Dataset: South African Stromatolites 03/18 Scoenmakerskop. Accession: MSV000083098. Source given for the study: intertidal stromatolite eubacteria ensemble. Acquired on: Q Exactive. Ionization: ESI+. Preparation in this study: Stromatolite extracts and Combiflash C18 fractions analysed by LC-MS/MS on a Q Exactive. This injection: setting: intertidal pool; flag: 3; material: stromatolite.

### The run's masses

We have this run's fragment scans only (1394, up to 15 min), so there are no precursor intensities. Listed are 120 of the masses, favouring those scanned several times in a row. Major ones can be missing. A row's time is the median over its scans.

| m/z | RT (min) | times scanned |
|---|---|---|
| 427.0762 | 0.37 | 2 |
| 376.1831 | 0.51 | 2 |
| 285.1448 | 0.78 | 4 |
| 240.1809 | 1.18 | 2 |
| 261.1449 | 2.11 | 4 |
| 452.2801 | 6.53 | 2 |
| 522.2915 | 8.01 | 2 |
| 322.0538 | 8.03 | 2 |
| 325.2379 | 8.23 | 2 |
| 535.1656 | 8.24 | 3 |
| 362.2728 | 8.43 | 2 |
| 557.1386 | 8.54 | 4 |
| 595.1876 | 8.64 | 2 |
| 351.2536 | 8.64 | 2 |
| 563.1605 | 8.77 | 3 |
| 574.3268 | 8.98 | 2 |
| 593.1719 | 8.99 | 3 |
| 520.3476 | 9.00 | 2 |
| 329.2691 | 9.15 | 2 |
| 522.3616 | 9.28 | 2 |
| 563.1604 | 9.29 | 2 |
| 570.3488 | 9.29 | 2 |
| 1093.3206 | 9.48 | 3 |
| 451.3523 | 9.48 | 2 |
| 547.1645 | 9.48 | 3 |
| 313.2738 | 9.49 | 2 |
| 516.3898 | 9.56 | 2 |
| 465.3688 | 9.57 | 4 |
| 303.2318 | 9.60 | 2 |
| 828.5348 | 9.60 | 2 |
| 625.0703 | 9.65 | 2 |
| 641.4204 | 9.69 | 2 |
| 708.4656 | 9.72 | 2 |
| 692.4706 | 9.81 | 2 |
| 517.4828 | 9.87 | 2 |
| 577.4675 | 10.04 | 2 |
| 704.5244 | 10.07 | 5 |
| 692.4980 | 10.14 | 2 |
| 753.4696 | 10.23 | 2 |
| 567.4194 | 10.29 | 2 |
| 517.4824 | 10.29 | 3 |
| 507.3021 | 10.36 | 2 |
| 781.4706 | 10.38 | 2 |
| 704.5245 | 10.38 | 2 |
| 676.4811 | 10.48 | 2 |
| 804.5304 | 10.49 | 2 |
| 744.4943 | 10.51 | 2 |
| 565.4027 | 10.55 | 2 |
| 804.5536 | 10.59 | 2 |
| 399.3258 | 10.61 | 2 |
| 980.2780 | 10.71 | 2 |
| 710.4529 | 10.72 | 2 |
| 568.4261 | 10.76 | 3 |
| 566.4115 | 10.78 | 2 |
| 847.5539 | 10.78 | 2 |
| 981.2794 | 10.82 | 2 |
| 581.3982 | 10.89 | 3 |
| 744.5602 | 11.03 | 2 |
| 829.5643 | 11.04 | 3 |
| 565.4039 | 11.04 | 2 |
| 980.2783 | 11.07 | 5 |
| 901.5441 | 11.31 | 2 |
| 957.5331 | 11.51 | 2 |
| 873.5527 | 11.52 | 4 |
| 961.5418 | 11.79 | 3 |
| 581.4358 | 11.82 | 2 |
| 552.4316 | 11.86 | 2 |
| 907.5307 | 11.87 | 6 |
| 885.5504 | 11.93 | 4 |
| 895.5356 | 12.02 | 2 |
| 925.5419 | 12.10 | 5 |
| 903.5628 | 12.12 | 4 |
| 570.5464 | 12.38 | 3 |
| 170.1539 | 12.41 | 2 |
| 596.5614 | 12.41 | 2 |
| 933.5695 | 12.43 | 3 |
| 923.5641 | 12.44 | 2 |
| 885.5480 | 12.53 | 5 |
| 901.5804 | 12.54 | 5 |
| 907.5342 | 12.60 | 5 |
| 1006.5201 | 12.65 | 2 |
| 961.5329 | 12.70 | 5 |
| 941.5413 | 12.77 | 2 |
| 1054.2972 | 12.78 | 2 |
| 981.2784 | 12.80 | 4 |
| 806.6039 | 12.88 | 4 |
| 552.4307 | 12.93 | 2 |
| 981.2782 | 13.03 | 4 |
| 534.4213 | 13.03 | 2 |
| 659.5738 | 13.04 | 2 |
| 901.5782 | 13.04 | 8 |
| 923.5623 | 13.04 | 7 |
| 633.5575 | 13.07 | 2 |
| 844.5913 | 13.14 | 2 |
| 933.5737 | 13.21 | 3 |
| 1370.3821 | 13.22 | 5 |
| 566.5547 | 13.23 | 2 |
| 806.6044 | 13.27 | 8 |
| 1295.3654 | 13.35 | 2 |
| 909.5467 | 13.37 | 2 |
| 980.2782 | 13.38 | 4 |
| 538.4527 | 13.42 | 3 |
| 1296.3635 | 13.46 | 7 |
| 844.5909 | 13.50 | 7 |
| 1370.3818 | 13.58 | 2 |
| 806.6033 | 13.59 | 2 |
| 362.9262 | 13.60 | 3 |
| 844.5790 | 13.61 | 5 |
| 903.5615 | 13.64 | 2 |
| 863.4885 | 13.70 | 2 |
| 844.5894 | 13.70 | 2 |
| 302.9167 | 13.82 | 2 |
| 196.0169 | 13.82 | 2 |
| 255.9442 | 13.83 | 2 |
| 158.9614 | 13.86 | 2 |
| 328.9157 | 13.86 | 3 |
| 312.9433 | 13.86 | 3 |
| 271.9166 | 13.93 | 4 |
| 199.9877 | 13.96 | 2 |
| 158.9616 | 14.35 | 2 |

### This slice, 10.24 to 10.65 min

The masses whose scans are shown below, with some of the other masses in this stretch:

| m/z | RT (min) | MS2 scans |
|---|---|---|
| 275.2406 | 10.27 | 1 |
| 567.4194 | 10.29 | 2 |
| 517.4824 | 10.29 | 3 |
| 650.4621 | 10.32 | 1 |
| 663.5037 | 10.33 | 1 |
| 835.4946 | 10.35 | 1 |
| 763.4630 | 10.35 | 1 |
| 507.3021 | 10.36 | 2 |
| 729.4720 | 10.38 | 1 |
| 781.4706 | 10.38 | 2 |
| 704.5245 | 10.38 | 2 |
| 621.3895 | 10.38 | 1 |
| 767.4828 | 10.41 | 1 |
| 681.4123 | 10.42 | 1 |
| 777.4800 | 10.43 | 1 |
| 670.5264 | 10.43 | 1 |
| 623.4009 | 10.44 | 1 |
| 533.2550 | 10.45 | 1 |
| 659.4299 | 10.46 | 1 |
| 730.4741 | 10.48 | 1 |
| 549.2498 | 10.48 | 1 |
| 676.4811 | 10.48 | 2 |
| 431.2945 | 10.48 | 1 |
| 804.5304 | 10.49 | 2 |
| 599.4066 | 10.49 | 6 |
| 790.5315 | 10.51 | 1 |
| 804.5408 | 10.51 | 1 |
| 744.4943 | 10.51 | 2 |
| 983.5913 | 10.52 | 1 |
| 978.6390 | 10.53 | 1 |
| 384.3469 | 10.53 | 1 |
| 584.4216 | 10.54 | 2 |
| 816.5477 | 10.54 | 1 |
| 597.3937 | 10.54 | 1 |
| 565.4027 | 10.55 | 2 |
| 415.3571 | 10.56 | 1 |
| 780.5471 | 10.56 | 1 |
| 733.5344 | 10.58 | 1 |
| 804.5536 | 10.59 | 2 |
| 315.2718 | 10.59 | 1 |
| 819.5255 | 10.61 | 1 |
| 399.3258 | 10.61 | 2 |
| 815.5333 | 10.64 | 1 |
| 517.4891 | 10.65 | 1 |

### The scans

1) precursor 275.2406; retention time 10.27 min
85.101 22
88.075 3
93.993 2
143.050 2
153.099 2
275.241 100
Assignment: Best ion formula, uncertain: C16H35OS+.
Annotated peaks:
  85.101: C6H13+
  275.241: C16H35OS+ precursor

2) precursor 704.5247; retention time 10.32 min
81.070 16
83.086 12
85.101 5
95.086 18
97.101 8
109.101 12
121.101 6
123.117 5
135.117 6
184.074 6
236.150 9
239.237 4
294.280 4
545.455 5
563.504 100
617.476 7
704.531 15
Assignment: Ion formula C38H75NO8P+; adduct and structure open. Class: Glycerophospholipids.
Annotated peaks:
  81.070: C6H9+
  83.086: C6H11+
  85.101: C6H13+
  95.086: C7H11+
  97.101: C7H13+
  109.101: C8H13+
  121.101: C9H13+
  123.117: C9H15+
  135.117: C10H15+
  184.074: C5H15NO4P+
  236.150: C10H22NO5+
  239.237: C16H31O+
  294.280: C19H36NO+
  545.455: C35H61O4+
  563.504: C36H67O4+
  704.531: C38H75NO8P+ precursor

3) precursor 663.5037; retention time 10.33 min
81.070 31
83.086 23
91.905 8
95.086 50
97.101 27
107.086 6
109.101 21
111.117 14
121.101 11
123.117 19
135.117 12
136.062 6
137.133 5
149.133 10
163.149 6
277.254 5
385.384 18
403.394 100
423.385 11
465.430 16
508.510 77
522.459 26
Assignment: Likely formula C36H70O10 ([M+H]+, ion C36H71O10+).
Annotated peaks:
  81.070: C6H9+
  83.086: C6H11+
  95.086: C7H11+
  97.101: C7H13+
  107.086: C8H11+
  109.101: C8H13+
  111.117: C8H15+
  121.101: C9H13+
  123.117: C9H15+
  135.117: C10H15+
  137.133: C10H17+
  149.133: C11H17+
  163.149: C12H19+
  423.385: C27H51O3+
  465.430: C30H57O3+

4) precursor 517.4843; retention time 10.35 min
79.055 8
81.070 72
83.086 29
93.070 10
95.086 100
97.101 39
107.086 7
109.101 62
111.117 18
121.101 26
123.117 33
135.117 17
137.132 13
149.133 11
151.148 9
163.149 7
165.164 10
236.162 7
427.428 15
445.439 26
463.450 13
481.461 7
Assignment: Likely formula C31H64O5 ([M+H]+, ion C31H65O5+). Class: Fatty Acyls.
Annotated peaks:
  79.055: C6H7+
  81.070: C6H9+
  83.086: C6H11+
  93.070: C7H9+
  95.086: C7H11+
  97.101: C7H13+
  107.086: C8H11+
  109.101: C8H13+
  111.117: C8H15+
  121.101: C9H13+
  123.117: C9H15+
  135.117: C10H15+
  137.132: C10H17+
  149.133: C11H17+
  151.148: C11H19+
  163.149: C12H19+
  165.164: C12H21+
  445.439: C31H57O+
  463.450: C31H59O2+ (loss of 3 H2O)
  481.461: C31H61O3+ (loss of 2 H2O)

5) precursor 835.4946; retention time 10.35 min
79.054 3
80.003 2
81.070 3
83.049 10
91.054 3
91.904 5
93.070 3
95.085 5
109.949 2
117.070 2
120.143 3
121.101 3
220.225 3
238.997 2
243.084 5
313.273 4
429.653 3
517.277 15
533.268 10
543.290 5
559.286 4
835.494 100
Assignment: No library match. No confident formula. By mass alone: 121.101 C9H13+, 117.070 C9H9+, 95.085 C7H11+, 93.070 C7H9+, 91.054 C7H7+, 83.049 C5H7O+, 81.070 C6H9+, 79.054 C6H7+. Commonly read as 91.054 (benzyl or tropylium), though other structures fit.

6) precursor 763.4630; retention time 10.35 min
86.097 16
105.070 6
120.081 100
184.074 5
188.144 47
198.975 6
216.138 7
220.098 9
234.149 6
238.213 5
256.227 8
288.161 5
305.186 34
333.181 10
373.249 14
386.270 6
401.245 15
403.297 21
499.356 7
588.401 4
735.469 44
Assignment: Likely formula C43H62N4O8 ([M+H]+, ion C43H63N4O8+). Class: Peptidomimetics.
Annotated peaks:
  86.097: C5H12N+
  105.070: C8H9+
  120.081: C8H10N+
  188.144: C13H18N+
  216.138: C14H18NO+
  220.098: C12H14NO3+
  234.149: C14H20NO2+
  256.227: C15H30NO2+
  288.161: C17H22NO3+
  305.186: C17H25N2O3+
  333.181: C18H25N2O4+
  373.249: C22H33N2O3+
  386.270: C24H36NO3+
  401.245: C23H33N2O4+
  403.297: C24H39N2O3+
  588.401: C33H54N3O6+
  735.469: C42H63N4O7+ (loss of CO)

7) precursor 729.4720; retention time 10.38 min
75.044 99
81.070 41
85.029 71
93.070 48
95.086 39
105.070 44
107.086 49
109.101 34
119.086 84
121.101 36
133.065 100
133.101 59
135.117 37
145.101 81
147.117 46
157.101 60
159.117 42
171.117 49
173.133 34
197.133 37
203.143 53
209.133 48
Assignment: Likely formula C46H64O7 ([M+H]+, ion C46H65O7+).
Annotated peaks:
  75.044: C3H7O2+
  81.070: C6H9+
  85.029: C4H5O2+
  93.070: C7H9+
  95.086: C7H11+
  105.070: C8H9+
  107.086: C8H11+
  109.101: C8H13+
  119.086: C9H11+
  121.101: C9H13+
  133.065: C9H9O+
  133.101: C10H13+
  135.117: C10H15+
  145.101: C11H13+
  147.117: C11H15+
  157.101: C12H13+
  159.117: C12H15+
  171.117: C13H15+
  173.133: C13H17+
  197.133: C15H17+
  203.143: C14H19O+
  209.133: C16H17+

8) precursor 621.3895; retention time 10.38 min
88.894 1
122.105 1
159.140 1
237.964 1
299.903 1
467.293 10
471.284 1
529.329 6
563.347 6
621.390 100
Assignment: Best ion formula, uncertain: C40H54NaO4+. This ion alone may not settle the call.
Annotated peaks:
  529.329: C33H46NaO4+ (loss of C7H8)
  621.390: C40H54NaO4+ precursor

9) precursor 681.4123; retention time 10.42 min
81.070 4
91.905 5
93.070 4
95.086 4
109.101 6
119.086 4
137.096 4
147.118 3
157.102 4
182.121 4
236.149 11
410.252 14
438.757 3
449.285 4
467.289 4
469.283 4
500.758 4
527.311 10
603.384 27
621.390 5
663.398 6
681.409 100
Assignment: Best ion formula, uncertain: C42H58NaO6+. Class: Prenol lipids.
Ranked candidates for C42H58O6 [M+Na]+:
  0.26 Fucoxanthin, CC(=O)OC1CC(C)(C)C(=C=CC(C)=CC=CC(C)=CC=CC=C(C)C=CC=C(C)C(=O)CC23OC2(C)CC(O)CC3(C)C)C(C)(O)C1
  0.74 not listed
Annotated peaks:
  81.070: C6H9+
  93.070: C7H9+
  95.086: C7H11+
  109.101: C8H13+
  119.086: C9H11+
  137.096: C9H13O+
  147.118: C11H15+
  157.102: C12H13+
  449.285: C33H37O+
  527.311: C33H44NaO4+
  621.390: C40H54NaO4+ (loss of C2H4O2)
  681.409: C42H58NaO6+ precursor

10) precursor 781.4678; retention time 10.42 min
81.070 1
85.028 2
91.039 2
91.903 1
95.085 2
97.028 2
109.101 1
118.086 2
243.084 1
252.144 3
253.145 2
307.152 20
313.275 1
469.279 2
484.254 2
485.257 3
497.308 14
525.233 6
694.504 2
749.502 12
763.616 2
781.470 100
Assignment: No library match. No confident formula. By mass alone: 118.086 C5H12NO2+, 109.101 C8H13+, 97.028 C5H5O2+, 95.085 C7H11+, 91.039 C3H7O3+, 85.028 C4H5O2+, 81.070 C6H9+.

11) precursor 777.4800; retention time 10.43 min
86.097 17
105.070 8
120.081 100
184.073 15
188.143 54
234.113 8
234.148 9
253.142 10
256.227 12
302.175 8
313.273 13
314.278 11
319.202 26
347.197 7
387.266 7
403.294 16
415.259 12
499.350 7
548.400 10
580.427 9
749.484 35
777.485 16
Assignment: Likely formula C44H64N4O8 ([M+H]+, ion C44H65N4O8+). Class: Peptidomimetics.
Annotated peaks:
  86.097: C5H12N+
  105.070: C8H9+
  120.081: C8H10N+
  188.143: C13H18N+
  234.113: C13H16NO3+
  256.227: C15H30NO2+
  302.175: C18H24NO3+
  319.202: C18H27N2O3+
  347.197: C19H27N2O4+
  387.266: C23H35N2O3+
  403.294: C24H39N2O3+
  415.259: C24H35N2O4+
  499.350: C25H47N4O6+
  548.400: C38H50N3+
  580.427: C39H54N3O+
  749.484: C43H65N4O7+ (loss of CO)
  777.485: C44H65N4O8+ precursor

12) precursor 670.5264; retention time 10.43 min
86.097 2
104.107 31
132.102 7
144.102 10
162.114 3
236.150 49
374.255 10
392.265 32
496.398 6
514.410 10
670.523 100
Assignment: Best ion formula, uncertain: C38H72NO8+. A better scan would help confirm this.
Annotated peaks:
  162.114: C7H16NO3+
  236.150: C10H22NO5+
  374.255: C19H36NO6+
  392.265: C19H38NO7+
  496.398: C29H54NO5+
  514.410: C29H56NO6+
  670.523: C38H72NO8+ precursor

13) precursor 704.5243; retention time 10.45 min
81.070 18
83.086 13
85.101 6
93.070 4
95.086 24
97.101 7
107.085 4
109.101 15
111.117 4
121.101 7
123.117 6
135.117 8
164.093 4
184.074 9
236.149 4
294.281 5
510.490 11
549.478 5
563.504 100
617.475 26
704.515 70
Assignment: Precursor ion composition C38H75NO8P+; no structure assigned.
Annotated peaks:
  81.070: C6H9+
  83.086: C6H11+
  85.101: C6H13+
  93.070: C7H9+
  95.086: C7H11+
  97.101: C7H13+
  107.085: C8H11+
  109.101: C8H13+
  111.117: C8H15+
  121.101: C9H13+
  123.117: C9H15+
  135.117: C10H15+
  184.074: C5H15NO4P+
  236.149: C10H22NO5+
  510.490: C32H64NO3+
  563.504: C36H67O4+
  704.515: C38H75NO8P+ precursor

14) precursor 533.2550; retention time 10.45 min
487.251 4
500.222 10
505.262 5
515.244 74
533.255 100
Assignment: Likely formula C33H32N4O3 ([M+H]+, ion C33H33N4O3+). Class: Tetrapyrroles and derivatives.
Annotated peaks:
  487.251: C32H31N4O+ (loss of CH2O2)
  500.222: C32H28N4O2+•
  505.262: C32H33N4O2+ (loss of CO)
  515.244: C33H31N4O2+ (loss of H2O)
  533.255: C33H33N4O3+ precursor

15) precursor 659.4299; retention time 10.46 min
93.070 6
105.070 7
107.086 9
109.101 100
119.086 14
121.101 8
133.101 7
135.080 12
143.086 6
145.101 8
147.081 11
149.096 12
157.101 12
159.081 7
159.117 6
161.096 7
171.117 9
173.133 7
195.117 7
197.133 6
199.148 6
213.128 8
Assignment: Neutral formula C42H58O6 ([M+H]+); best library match Fucoxanthin, SMILES C1(O)CC(C)(C)C2(CC(=O)C(C)=CC=CC(C)=CC=CC=C(C)C=CC=C(C)C=C=C3C(C)(C)CC(OC(C)=O)CC3(C)O)OC2(C)C1. Class: Prenol lipids.
Annotated peaks:
  93.070: C7H9+
  105.070: C8H9+
  107.086: C8H11+
  109.101: C8H13+
  119.086: C9H11+
  121.101: C9H13+
  133.101: C10H13+
  135.080: C9H11O+
  143.086: C11H11+
  145.101: C11H13+
  147.081: C10H11O+
  149.096: C10H13O+
  157.101: C12H13+
  159.081: C11H11O+
  159.117: C12H15+
  161.096: C11H13O+
  171.117: C13H15+
  173.133: C13H17+
  195.117: C15H15+
  197.133: C15H17+
  199.148: C15H19+
  213.128: C15H17O+

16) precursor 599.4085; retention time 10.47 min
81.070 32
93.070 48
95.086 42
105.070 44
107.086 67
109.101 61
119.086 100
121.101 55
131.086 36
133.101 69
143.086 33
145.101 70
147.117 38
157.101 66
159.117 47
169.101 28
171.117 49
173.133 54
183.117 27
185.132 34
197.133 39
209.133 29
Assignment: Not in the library, but it fragments like Astaxanthin (CC(C=CC=C(C)C=CC1C(C)C(=O)C(=O)CC1(C)C)=CC=CC=C(C)C=CC=C(C)C=CC1C(C)C(=O)C(=O)CC1(C)C) offset by +2.0157 = +H2. 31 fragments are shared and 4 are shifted. Formula C40H54O4, [M+H]+. Most simply two more hydrogens (a reduced form), position undetermined. The formula is firmer than the structure.
Annotated peaks:
  81.070: C6H9+
  93.070: C7H9+
  95.086: C7H11+
  105.070: C8H9+
  107.086: C8H11+
  109.101: C8H13+
  119.086: C9H11+
  121.101: C9H13+
  131.086: C10H11+
  133.101: C10H13+
  143.086: C11H11+
  145.101: C11H13+
  147.117: C11H15+
  157.101: C12H13+
  159.117: C12H15+
  169.101: C13H13+
  171.117: C13H15+
  173.133: C13H17+
  183.117: C14H15+
  185.132: C14H17+
  197.133: C15H17+
  209.133: C16H17+

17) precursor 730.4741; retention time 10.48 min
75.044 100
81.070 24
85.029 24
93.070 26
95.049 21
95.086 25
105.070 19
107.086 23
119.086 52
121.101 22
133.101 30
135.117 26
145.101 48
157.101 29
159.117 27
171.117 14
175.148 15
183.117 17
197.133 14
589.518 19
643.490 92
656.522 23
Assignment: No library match. No confident formula. By mass alone: 171.117 C13H15+, 159.117 C12H15+, 157.101 C12H13+, 145.101 C11H13+, 135.117 C10H15+, 133.101 C10H13+, 121.101 C9H13+, 119.086 C9H11+, 107.086 C8H11+, 105.070 C8H9+, 95.086 C7H11+, 95.049 C6H7O+, 93.070 C7H9+, 85.029 C4H5O2+, 81.070 C6H9+, 75.044 C3H7O2+.

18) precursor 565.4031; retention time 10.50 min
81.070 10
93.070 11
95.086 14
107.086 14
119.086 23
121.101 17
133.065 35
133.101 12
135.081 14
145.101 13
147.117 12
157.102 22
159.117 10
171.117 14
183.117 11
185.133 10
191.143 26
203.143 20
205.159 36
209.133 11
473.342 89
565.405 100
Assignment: [M+H]+ of C40H52O2: Canthaxanthin (Euglenanone), CC(C=CC=C(C)C=CC1=C(C)C(=O)CCC1(C)C)=CC=CC=C(C)C=CC=C(C)C=CC1=C(C)C(=O)CCC1(C)C, or an isomer much like it. Class: Prenol lipids.
Ranked candidates for C40H52O2 [M+H]+:
  0.16 Canthaxanthin (Euglenanone), CC(C=CC=C(C)C=CC1=C(C)C(=O)CCC1(C)C)=CC=CC=C(C)C=CC=C(C)C=CC1=C(C)C(=O)CCC1(C)C
  0.06 CC(C=CC=C(C)C=CC1=CC(=O)C(C)CC1(C)C)=CC=CC=C(C)C=CC=C(C)C=CC1=C(C)C(=O)CCC1(C)C
  0.05 CC(C=CC=C(C)C=CC1=C(C)CC(=O)CC1(C)C)=CC=CC=C(C)C=CC=C(C)C=CC1=C(C)CC(=O)CC1(C)C
  0.04 CC(=O)C1=C(C=CC(C)=CC=CC(C)=CC=CC=C(C)C=CC=C(C)C=CC2=C(C(C)=O)CCC2(C)C)C(C)(C)CC1
  0.69 not listed
Annotated peaks:
  81.070: C6H9+
  93.070: C7H9+
  95.086: C7H11+
  107.086: C8H11+
  119.086: C9H11+
  121.101: C9H13+
  133.065: C9H9O+
  133.101: C10H13+
  135.081: C9H11O+
  145.101: C11H13+
  147.117: C11H15+
  157.102: C12H13+
  159.117: C12H15+
  171.117: C13H15+
  183.117: C14H15+
  185.133: C14H17+
  191.143: C13H19O+
  203.143: C14H19O+
  205.159: C14H21O+
  209.133: C16H17+
  473.342: C33H45O2+ (loss of C7H8)
  565.405: C40H53O2+ precursor

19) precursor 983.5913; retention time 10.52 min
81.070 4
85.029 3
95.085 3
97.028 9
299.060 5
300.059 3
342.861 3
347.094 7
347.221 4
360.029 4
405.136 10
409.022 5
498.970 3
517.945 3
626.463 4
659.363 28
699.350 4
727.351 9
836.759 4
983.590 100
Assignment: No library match. No confident formula. By mass alone: 97.028 C5H5O2+, 95.085 C7H11+, 85.029 C4H5O2+, 81.070 C6H9+.

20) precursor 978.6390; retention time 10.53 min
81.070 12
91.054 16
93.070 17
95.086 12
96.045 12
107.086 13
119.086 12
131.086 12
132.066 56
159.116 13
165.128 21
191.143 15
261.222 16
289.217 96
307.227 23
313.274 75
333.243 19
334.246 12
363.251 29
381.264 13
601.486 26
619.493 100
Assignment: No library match. No confident formula. By mass alone: 165.128 C11H17O+, 159.116 C12H15+, 132.066 C5H10NO3+, 131.086 C10H11+, 119.086 C9H11+, 107.086 C8H11+, 96.045 C5H6NO+, 95.086 C7H11+, 93.070 C7H9+, 91.054 C7H7+, 81.070 C6H9+. Commonly read as 91.054 (benzyl or tropylium), though other structures fit.

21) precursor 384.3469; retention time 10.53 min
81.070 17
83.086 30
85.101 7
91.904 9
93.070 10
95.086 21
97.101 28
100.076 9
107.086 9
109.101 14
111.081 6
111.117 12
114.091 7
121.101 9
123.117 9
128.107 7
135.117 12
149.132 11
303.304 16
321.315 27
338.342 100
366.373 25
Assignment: Likely formula C23H45NO3 ([M+H]+, ion C23H46NO3+).
Ranked candidates for C23H45NO3 [M+H]+:
  0.14 23-amino-23-oxotricosanoic acid, NC(=O)CCCCCCCCCCCCCCCCCCCCCC(=O)O
  0.86 not listed
Annotated peaks:
  81.070: C6H9+
  83.086: C6H11+
  85.101: C6H13+
  93.070: C7H9+
  95.086: C7H11+
  97.101: C7H13+
  100.076: C5H10NO+
  107.086: C8H11+
  109.101: C8H13+
  111.081: C7H11O+
  111.117: C8H15+
  114.091: C6H12NO+
  121.101: C9H13+
  123.117: C9H15+
  128.107: C7H14NO+
  135.117: C10H15+
  149.132: C11H17+
  303.304: C22H39+
  321.315: C22H41O+ (loss of CH5NO2)
  338.342: C22H44NO+ (loss of CH2O2)

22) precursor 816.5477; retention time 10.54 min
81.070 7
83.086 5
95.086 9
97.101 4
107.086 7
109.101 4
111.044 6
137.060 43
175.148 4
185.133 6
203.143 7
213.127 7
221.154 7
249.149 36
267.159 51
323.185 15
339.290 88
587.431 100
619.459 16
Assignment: Best ion formula, uncertain: C45H80NNaO8P+. This ion alone may not settle the call.
Annotated peaks:
  81.070: C6H9+
  83.086: C6H11+
  95.086: C7H11+
  97.101: C7H13+
  107.086: C8H11+
  109.101: C8H13+
  111.044: C6H7O2+
  137.060: C8H9O2+
  175.148: C13H19+
  185.133: C14H17+
  203.143: C14H19O+
  213.127: C15H17O+
  221.154: C14H21O2+
  249.149: C15H21O3+
  267.159: C15H23O4+
  323.185: C18H27O5+
  339.290: C21H39O3+

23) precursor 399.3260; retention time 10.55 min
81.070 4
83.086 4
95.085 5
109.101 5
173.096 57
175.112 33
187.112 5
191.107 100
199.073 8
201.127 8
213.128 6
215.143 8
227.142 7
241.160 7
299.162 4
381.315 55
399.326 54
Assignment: Likely formula C27H42O2 ([M+H]+, ion C27H43O2+). Class: Steroids and steroid derivatives.
Ranked candidates for C27H42O2 [M+H]+:
  0.44 CC(C)CCCC(C)C1CCC2C3=C(CCC21C)C1(C)CCC(O)CC1=CC3=O
  0.06 CC1=C(C=CC2=CCCC3(C)C2CCC3C(C)CCCC(C)C)CC(O)CC1=O
  0.50 not listed
Annotated peaks:
  81.070: C6H9+
  83.086: C6H11+
  95.085: C7H11+
  109.101: C8H13+
  173.096: C12H13O+
  175.112: C12H15O+
  187.112: C13H15O+
  191.107: C12H15O2+
  201.127: C14H17O+
  213.128: C15H17O+
  215.143: C15H19O+
  227.142: C16H19O+
  241.160: C17H21O+
  381.315: C27H41O+ (loss of H2O)
  399.326: C27H43O2+ precursor

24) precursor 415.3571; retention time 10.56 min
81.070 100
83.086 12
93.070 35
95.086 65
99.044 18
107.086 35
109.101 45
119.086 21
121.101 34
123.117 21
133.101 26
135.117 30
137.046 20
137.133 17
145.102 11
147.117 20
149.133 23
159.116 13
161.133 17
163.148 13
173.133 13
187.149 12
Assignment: Ion formula C28H47O2+; adduct and structure open.
Annotated peaks:
  81.070: C6H9+
  83.086: C6H11+
  93.070: C7H9+
  95.086: C7H11+
  99.044: C5H7O2+
  107.086: C8H11+
  109.101: C8H13+
  119.086: C9H11+
  121.101: C9H13+
  123.117: C9H15+
  133.101: C10H13+
  135.117: C10H15+
  137.133: C10H17+
  145.102: C11H13+
  147.117: C11H15+
  149.133: C11H17+
  159.116: C12H15+
  161.133: C12H17+
  163.148: C12H19+
  173.133: C13H17+
  187.149: C14H19+

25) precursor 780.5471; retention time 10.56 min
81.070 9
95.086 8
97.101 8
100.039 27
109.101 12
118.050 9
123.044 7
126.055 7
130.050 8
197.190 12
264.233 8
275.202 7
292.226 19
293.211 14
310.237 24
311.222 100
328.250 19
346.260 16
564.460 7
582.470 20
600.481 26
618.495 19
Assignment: A weak lead: Hex2Cer 28:0;O2, C40H77NO13, [M+H]+.
Annotated peaks:
  81.070: C6H9+
  95.086: C7H11+
  97.101: C7H13+
  100.039: C4H6NO2+
  109.101: C8H13+
  118.050: C4H8NO3+
  123.044: C7H7O2+
  126.055: C6H8NO2+
  130.050: C5H8NO3+
  197.190: C13H25O+
  264.233: C17H30NO+
  275.202: C18H27O2+
  292.226: C18H30NO2+
  293.211: C18H29O3+
  310.237: C18H32NO3+
  311.222: C18H31O4+
  328.250: C18H34NO4+
  346.260: C18H36NO5+
  618.495: C34H68NO8+

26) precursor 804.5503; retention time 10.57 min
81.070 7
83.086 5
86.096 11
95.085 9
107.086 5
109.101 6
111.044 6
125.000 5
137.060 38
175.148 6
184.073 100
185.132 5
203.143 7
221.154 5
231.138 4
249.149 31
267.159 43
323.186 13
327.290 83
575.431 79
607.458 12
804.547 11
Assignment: phosphatidylcholine; PC 38:7; C46H78NO8P; [M+H]+.
Annotated peaks:
  81.070: C6H9+
  83.086: C6H11+
  86.096: C5H12N+
  95.085: C7H11+
  107.086: C8H11+
  109.101: C8H13+
  111.044: C6H7O2+
  125.000: C2H6O4P+
  137.060: C8H9O2+
  175.148: C13H19+
  184.073: C5H15NO4P+
  185.132: C14H17+
  203.143: C14H19O+
  221.154: C14H21O2+
  231.138: C15H19O2+
  249.149: C15H21O3+
  267.159: C15H23O4+
  323.186: C18H27O5+
  327.290: C20H39O3+
  804.547: C46H79NO8P+ precursor

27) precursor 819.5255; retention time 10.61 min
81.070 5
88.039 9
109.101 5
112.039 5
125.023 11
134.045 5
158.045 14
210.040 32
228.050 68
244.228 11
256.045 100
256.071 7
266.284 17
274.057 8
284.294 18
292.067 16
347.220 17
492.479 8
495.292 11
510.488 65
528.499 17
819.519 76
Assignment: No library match. No confident formula. By mass alone: 112.039 C5H6NO2+, 109.101 C8H13+, 88.039 C3H6NO2+, 81.070 C6H9+.

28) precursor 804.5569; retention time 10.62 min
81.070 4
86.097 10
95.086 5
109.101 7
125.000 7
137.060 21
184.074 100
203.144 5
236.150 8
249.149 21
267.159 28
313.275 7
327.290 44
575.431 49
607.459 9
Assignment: Fragments are those of a phosphatidylcholine. Mass fits PC 38:7, C46H78NO8P, as [M+H]+.
Annotated peaks:
  81.070: C6H9+
  86.097: C5H12N+
  95.086: C7H11+
  109.101: C8H13+
  125.000: C2H6O4P+
  137.060: C8H9O2+
  184.074: C5H15NO4P+
  203.144: C14H19O+
  236.150: C10H22NO5+
  249.149: C15H21O3+
  267.159: C15H23O4+
  313.275: C19H37O3+
  327.290: C20H39O3+

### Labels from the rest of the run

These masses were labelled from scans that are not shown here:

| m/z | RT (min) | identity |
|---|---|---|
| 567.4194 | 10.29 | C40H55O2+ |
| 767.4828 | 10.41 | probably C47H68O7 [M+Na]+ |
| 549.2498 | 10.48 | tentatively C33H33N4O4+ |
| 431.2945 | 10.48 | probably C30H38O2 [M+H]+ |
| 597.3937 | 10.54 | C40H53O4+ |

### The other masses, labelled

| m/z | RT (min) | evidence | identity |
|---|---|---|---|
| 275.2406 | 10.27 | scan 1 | tentatively C16H35OS+ |
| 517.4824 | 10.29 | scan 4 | probably C31H64O5 [M+H]+ |
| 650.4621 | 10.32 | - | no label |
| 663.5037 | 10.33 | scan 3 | probably C36H70O10 [M+H]+ |
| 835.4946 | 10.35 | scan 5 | no label |
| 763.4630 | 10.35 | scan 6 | probably C43H62N4O8 [M+H]+ |
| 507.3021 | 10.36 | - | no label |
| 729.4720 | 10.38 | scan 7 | probably C46H64O7 [M+H]+ |
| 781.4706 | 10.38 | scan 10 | no label |
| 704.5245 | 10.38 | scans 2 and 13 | C38H75NO8P+ |
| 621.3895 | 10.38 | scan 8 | tentatively C40H54NaO4+ |
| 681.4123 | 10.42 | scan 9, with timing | probably [M+Na]+ of the molecule that gives 659.4299 (putatively Fucoxanthin) |
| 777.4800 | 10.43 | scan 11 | probably C44H64N4O8 [M+H]+ |
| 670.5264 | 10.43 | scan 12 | tentatively C38H72NO8+ |
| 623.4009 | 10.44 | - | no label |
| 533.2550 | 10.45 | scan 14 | probably C33H32N4O3 [M+H]+ |
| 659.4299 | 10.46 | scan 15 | putatively Fucoxanthin, C42H58O6 [M+H]+ |
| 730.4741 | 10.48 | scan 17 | no label |
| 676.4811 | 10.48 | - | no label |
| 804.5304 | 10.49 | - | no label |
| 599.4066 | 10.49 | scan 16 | probably C40H54O4 [M+H]+ |
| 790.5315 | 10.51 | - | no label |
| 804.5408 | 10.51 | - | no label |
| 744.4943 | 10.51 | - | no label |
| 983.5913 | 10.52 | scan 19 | no label |
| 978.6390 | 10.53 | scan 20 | no label |
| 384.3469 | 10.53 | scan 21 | probably C23H45NO3 [M+H]+ |
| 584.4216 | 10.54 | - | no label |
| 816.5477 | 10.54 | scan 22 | tentatively C45H80NNaO8P+ |
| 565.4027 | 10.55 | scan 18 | Canthaxanthin (Euglenanone) or an isomer, C40H52O2 [M+H]+ |
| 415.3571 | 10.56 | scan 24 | C28H47O2+ |
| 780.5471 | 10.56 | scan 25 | tentatively Hex2Cer 28:0;O2, C40H77NO13 [M+H]+ |
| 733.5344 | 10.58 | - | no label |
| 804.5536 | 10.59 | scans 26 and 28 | PC 38:7, C46H78NO8P [M+H]+ |
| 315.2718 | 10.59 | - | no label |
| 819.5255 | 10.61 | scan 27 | no label |
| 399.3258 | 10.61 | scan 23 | probably C27H42O2 [M+H]+ |
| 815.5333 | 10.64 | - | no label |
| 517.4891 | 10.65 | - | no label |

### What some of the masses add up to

- At 10.46 min, 2 masses probably come from one molecule, putatively Fucoxanthin (C42H58O6): 659.4299 [M+H]+ and 681.4123 [M+Na]+.